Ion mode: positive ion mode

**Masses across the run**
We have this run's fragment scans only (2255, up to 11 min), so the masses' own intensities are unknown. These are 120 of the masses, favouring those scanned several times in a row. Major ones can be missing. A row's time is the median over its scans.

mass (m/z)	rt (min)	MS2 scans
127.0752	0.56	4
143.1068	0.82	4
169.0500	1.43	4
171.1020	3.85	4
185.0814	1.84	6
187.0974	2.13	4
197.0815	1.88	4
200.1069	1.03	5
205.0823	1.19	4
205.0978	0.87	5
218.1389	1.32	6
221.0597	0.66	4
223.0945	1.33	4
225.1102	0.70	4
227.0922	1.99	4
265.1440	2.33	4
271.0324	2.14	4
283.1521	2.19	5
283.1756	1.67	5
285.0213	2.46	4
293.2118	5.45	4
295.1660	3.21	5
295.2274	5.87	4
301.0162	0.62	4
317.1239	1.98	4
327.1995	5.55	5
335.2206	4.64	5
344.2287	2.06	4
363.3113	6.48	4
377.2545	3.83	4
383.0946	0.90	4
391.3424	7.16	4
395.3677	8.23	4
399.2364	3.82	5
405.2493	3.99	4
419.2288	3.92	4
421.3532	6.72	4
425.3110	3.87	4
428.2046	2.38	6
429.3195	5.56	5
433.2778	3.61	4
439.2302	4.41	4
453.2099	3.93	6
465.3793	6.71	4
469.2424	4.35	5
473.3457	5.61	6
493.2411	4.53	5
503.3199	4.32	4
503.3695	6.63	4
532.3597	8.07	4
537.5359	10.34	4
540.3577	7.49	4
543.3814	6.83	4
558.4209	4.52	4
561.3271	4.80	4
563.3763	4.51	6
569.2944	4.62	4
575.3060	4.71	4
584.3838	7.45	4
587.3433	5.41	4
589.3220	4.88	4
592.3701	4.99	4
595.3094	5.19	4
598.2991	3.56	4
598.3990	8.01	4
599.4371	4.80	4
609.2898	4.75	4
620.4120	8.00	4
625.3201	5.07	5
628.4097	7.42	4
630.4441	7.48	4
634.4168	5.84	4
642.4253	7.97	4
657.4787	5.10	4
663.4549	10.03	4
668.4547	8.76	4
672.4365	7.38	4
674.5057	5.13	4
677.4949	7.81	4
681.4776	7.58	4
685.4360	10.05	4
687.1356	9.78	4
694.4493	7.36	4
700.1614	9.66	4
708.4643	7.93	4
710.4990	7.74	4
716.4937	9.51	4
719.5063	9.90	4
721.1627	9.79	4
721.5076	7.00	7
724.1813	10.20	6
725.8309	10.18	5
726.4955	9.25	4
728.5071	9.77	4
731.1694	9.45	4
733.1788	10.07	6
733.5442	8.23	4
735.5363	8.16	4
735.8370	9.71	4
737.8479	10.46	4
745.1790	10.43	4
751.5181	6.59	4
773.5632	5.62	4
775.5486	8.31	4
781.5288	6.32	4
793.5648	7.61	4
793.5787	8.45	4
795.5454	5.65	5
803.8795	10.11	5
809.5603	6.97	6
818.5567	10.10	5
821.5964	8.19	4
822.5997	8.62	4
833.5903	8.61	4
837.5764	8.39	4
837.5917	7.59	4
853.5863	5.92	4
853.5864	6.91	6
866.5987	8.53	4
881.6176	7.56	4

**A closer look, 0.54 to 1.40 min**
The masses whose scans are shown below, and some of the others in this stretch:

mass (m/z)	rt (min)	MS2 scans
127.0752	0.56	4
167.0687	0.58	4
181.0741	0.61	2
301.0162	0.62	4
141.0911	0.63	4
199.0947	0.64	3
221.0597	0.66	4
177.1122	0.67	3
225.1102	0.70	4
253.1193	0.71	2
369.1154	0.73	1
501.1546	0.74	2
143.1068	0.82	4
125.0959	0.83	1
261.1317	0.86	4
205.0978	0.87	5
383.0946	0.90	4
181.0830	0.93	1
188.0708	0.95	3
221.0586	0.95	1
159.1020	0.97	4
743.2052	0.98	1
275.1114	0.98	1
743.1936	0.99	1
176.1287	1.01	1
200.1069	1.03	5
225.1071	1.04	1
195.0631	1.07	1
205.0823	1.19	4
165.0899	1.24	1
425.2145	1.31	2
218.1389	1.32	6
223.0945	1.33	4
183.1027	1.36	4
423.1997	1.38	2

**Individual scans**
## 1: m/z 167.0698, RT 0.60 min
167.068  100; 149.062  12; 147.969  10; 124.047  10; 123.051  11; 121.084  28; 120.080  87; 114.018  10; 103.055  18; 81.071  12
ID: Unassigned.

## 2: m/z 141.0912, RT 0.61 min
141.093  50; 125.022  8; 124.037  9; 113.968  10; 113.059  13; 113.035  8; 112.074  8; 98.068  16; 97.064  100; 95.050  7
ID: Ion formula C8H13O2+; adduct and structure open. A better scan would help confirm this. (p = 0.95).
Fragment ions: 97.064 C6H9O+ (C2H4O lost); 113.059 C6H9O2+ (C2H4 lost)

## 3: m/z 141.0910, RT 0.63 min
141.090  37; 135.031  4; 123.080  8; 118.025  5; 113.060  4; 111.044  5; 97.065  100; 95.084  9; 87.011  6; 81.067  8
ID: Ion formula C8H13O2+; adduct and structure open. A better scan would help confirm this. (p = 0.98).
Fragment ions: 97.065 C6H9O+ (C2H4O lost); 111.044 C6H7O2+ (C2H6 lost); 123.080 C8H11O+ (H2O lost); 141.090 C8H13O2+ precursor

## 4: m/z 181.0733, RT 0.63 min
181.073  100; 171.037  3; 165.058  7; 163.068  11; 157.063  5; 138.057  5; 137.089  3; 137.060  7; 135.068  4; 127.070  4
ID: Mass differences fit CH2O2 to 135.068.

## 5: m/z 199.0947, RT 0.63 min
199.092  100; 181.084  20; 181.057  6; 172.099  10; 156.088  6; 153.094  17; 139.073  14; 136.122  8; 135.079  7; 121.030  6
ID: Mass differences fit H2O to 181.084, HNCO to 156.088, C2H4O2 to 139.073, CH2O2 + H2O to 135.079.

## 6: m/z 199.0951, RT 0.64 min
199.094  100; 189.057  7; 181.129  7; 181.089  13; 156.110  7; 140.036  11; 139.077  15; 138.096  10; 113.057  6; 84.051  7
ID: Tentative composition C8H16NaO4+. A better scan would help confirm this.

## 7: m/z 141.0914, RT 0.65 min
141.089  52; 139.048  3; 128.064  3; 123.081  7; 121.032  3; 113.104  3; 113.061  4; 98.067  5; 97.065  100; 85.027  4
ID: Formula candidates: C8H13O2+, score 0.56. Assuming C8H13O2+: fragments: 123.081 C8H11O+, 97.065 C6H9O+.

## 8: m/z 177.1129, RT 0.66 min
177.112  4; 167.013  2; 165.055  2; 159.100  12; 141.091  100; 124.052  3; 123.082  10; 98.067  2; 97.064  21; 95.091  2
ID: Likely formula C8H16O4 ([M+H]+, ion C8H17O4+). A better scan would help confirm this. (p = 0.77).
Fragment ions: 97.064 C6H9O+; 141.091 C8H13O2+ (2 H2O lost); 177.112 C8H17O4+ precursor

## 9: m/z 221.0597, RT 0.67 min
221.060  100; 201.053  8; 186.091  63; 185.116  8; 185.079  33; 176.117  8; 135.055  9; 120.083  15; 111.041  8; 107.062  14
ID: Mass differences fit HF to 201.053.

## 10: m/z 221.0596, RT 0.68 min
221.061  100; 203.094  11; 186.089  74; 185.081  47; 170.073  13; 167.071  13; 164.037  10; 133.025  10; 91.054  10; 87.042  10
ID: Not annotated.

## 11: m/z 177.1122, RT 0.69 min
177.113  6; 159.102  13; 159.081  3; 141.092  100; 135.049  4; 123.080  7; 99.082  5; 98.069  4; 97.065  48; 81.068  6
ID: Likely formula C8H16O4 ([M+H]+, ion C8H17O4+). A better scan would help confirm this. (p = 0.80).
Fragment ions: 97.065 C6H9O+; 123.080 C8H11O+ (3 H2O lost); 141.092 C8H13O2+ (2 H2O lost); 159.102 C8H15O3+ (H2O lost); 177.113 C8H17O4+ precursor

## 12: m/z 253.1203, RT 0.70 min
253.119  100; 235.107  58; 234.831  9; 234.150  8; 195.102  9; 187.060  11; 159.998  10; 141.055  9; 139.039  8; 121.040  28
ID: Not annotated.

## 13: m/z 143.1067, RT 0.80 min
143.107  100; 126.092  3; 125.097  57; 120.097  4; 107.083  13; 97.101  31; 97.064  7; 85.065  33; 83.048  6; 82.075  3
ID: Likely formula C8H14O2 ([M+H]+, ion C8H15O2+). A better scan would help confirm this. (p = 0.74).
Fragment ions: 83.048 C5H7O+ (C3H8O lost); 85.065 C5H9O+ (C3H6O lost); 97.064 C6H9O+ (C2H6O lost); 97.101 C7H13+ (CH2O2 lost); 143.107 C8H15O2+ precursor

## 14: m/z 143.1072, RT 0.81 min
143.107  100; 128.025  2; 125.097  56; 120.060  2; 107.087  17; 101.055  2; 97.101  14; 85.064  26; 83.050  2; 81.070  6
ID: Ion formula C8H15O2+; adduct and structure open. A better scan would help confirm this.

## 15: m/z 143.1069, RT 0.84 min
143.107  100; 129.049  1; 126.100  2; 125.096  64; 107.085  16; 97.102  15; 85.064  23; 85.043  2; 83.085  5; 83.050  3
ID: Likely formula C8H14O2 ([M+H]+, ion C8H15O2+). (p = 0.79).
Fragment ions: 83.085 C6H11+ (C2H4O2 lost); 85.064 C5H9O+ (C3H6O lost); 97.102 C7H13+ (CH2O2 lost); 107.085 C8H11+ (2 H2O lost); 125.096 C8H13O+ (H2O lost); 143.107 C8H15O2+ precursor

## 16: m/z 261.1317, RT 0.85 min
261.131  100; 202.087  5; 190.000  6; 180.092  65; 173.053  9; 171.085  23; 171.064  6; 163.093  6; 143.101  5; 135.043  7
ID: Tentative composition C10H22NaO6+. This ion alone may not settle the call.

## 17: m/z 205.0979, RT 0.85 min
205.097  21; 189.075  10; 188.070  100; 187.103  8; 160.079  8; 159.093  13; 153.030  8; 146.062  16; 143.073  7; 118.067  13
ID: Likely Tryptophan, NC(Cc1c[nH]c2ccccc12)C(=O)O (C11H12N2O2, [M+H]+). (p = 0.77). Likely class: Indoles and derivatives. A better scan would help confirm this.
Chance of each structure for C11H12N2O2 [M+H]+: 0.77 Tryptophan, NC(Cc1c[nH]c2ccccc12)C(=O)O; 0.23 none of these
Fragment ions: 188.070 C11H10NO2+ (NH3 lost); 205.097 C11H13N2O2+ precursor

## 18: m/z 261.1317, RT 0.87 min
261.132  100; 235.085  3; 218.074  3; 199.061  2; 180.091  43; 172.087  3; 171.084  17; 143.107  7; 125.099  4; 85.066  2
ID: Tentative composition C10H22NaO6+. This ion alone may not settle the call.

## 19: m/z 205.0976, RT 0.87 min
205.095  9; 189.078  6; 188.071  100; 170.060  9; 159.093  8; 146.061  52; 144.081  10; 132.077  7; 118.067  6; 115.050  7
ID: Likely Tryptophan, NC(Cc1c[nH]c2ccccc12)C(=O)O (C11H12N2O2, [M+H]+). (p = 0.87). Likely class: Indoles and derivatives. A better scan would help confirm this.
Chance of each structure for C11H12N2O2 [M+H]+: 0.87 Tryptophan, NC(Cc1c[nH]c2ccccc12)C(=O)O; 0.13 none of these
Fragment ions: 115.050 C4H7N2O2+ (C7H6 lost); 144.081 C10H10N+ (CH3NO2 lost); 146.061 C9H8NO+ (C2H5NO lost); 170.060 C11H8NO+ (H2O + NH3 lost); 188.071 C11H10NO2+ (NH3 lost); 205.095 C11H13N2O2+ precursor

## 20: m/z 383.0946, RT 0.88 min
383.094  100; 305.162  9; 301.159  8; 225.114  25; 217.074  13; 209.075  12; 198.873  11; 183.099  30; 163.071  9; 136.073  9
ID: Tentative composition C15H20NaO10+. A better scan would help confirm this.

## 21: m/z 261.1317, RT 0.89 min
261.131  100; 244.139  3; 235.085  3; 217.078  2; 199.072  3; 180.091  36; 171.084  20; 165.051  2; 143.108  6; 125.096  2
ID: Tentative composition C10H22NaO6+. This ion alone may not settle the call.

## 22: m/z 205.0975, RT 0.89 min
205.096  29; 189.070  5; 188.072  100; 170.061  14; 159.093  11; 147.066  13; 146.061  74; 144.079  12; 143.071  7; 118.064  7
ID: Ion formula C11H13N2O2+; adduct and structure open. A better scan would help confirm this.

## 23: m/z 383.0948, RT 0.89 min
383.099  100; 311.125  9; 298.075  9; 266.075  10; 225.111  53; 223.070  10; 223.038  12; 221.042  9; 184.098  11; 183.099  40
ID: Mass differences fit C6H10O5 to 221.042.

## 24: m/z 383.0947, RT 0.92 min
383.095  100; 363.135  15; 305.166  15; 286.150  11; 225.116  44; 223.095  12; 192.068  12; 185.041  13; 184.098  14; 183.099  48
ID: Tentative composition C15H20NaO10+. A better scan would help confirm this.

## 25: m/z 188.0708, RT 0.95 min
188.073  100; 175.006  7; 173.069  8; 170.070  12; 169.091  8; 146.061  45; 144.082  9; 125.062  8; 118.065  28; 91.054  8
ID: Appears at about the same time as scan 17, and the two masses fit one molecule, C11H12N2O2, as [M+H]+ there and [M+H-NH3]+ here. Going by this scan only: Mass differences fit C2H2O to 146.061, CO2 to 144.082. Small ions: 118.065 C8H8N+, 91.054 C7H7+. Often a marker: 91.054 (benzyl or tropylium); isomers are possible.

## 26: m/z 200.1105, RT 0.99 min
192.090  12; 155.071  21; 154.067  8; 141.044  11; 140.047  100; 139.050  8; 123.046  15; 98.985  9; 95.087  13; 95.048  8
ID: Tentative composition C10H18NOS+. A better scan would help confirm this. Much of the strong signal is not assigned to this ion.

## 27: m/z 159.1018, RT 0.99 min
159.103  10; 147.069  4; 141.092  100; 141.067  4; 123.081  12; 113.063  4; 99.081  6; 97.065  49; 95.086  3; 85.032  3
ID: Likely formula C8H14O3 ([M+H]+, ion C8H15O3+). A better scan would help confirm this. (p = 0.91).
Fragment ions: 97.065 C6H9O+ (C2H6O2 lost); 99.081 C6H11O+ (C2H4O2 lost); 123.081 C8H11O+ (2 H2O lost); 141.092 C8H13O2+ (H2O lost); 159.103 C8H15O3+ precursor

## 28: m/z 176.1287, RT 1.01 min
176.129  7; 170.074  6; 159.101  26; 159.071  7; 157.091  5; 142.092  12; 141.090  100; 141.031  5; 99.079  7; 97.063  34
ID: Elutes with scan 27, and together they fit one molecule, C8H14O3, as [M+H]+ there and [M+NH4]+ here. The ion is then C8H18NO3+.
Fragment ions: 99.079 C6H11O+ (C2H7NO2 lost); 141.090 C8H13O2+ (H2O + NH3 lost); 159.101 C8H15O3+ (NH3 lost); 176.129 C8H18NO3+ precursor

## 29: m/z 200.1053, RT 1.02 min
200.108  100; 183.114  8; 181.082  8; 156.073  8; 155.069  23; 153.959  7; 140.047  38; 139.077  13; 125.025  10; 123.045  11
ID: No annotation.

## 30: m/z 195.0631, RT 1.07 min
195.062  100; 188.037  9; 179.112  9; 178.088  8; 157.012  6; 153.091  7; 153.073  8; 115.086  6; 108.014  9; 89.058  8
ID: Tentative composition C8H12NaO4+. A better scan would help confirm this.

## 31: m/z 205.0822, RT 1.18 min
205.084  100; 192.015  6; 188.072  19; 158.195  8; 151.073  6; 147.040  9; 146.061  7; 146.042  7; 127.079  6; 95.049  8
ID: Small ions: 95.049 C6H7O+.

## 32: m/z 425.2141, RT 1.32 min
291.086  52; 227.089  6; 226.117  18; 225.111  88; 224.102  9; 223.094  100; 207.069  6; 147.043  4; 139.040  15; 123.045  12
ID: Tentative composition C20H34NaO8+. A better scan would help confirm this. (p = 0.84).
Fragment ions: 147.043 C9H7O2+; 223.094 C10H16NaO4+; 225.111 C12H17O4+; 227.089 C9H16NaO5+ (C11H18O3 lost)

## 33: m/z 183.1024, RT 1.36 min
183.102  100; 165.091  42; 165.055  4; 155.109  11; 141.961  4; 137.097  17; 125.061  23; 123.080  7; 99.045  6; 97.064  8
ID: Tentative composition C10H15O3+. (p = 0.81).
Fragment ions: 97.064 C6H9O+ (C4H6O2 lost); 99.045 C5H7O2+ (C5H8O lost); 123.080 C8H11O+ (C2H4O2 lost); 137.097 C9H13O+ (CH2O2 lost); 165.091 C10H13O2+ (H2O lost); 183.102 C10H15O3+ precursor

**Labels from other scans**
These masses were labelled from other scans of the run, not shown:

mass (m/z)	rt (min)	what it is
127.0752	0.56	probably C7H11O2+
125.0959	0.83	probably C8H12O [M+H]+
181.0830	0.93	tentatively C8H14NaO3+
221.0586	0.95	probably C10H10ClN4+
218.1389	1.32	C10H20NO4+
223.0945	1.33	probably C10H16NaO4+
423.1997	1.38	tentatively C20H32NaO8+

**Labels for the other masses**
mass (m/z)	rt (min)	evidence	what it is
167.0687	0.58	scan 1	unassigned
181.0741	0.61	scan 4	unassigned
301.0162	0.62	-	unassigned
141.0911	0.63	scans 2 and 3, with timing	probably [M+H-2H2O]+ of the molecule that gives 177.1122 (C8H16O4)
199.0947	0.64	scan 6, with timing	probably [M+Na]+ of the molecule that gives 177.1122 (C8H16O4)
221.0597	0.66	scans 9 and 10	unassigned
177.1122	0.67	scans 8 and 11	probably C8H16O4 [M+H]+
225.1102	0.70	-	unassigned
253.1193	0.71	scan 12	unassigned
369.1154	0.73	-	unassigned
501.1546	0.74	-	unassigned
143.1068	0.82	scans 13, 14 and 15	probably C8H14O2 [M+H]+
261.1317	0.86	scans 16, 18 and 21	tentatively C10H22NaO6+
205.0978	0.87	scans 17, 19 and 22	likely Tryptophan, C11H12N2O2 [M+H]+
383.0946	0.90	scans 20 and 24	tentatively C15H20NaO10+
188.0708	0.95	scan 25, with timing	probably [M+H-NH3]+ of the molecule that gives 205.0978 (likely Tryptophan)
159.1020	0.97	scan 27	probably C8H14O3 [M+H]+
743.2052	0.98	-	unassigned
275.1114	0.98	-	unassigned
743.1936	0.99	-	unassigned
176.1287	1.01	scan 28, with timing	probably [M+NH4]+ of the molecule that gives 159.1020 (C8H14O3)
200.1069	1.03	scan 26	tentatively C10H18NOS+ (the spectrum may be mixed)
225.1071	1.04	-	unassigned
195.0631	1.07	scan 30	tentatively C8H12NaO4+
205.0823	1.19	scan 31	unassigned
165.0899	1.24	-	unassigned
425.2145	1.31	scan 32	tentatively C20H34NaO8+
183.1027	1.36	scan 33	tentatively C10H15O3+

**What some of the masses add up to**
- At 0.67 min, 3 masses probably come from one molecule, C8H16O4: 177.1122 [M+H]+, 199.0947 [M+Na]+ and 141.0911 [M+H-2H2O]+.
- At 0.87 min, 2 masses probably come from one molecule, likely Tryptophan (C11H12N2O2): 205.0978 [M+H]+ and 188.0708 [M+H-NH3]+.
- At 0.97 min, 2 masses probably come from one molecule, C8H14O3: 159.1020 [M+H]+ and 176.1287 [M+NH4]+.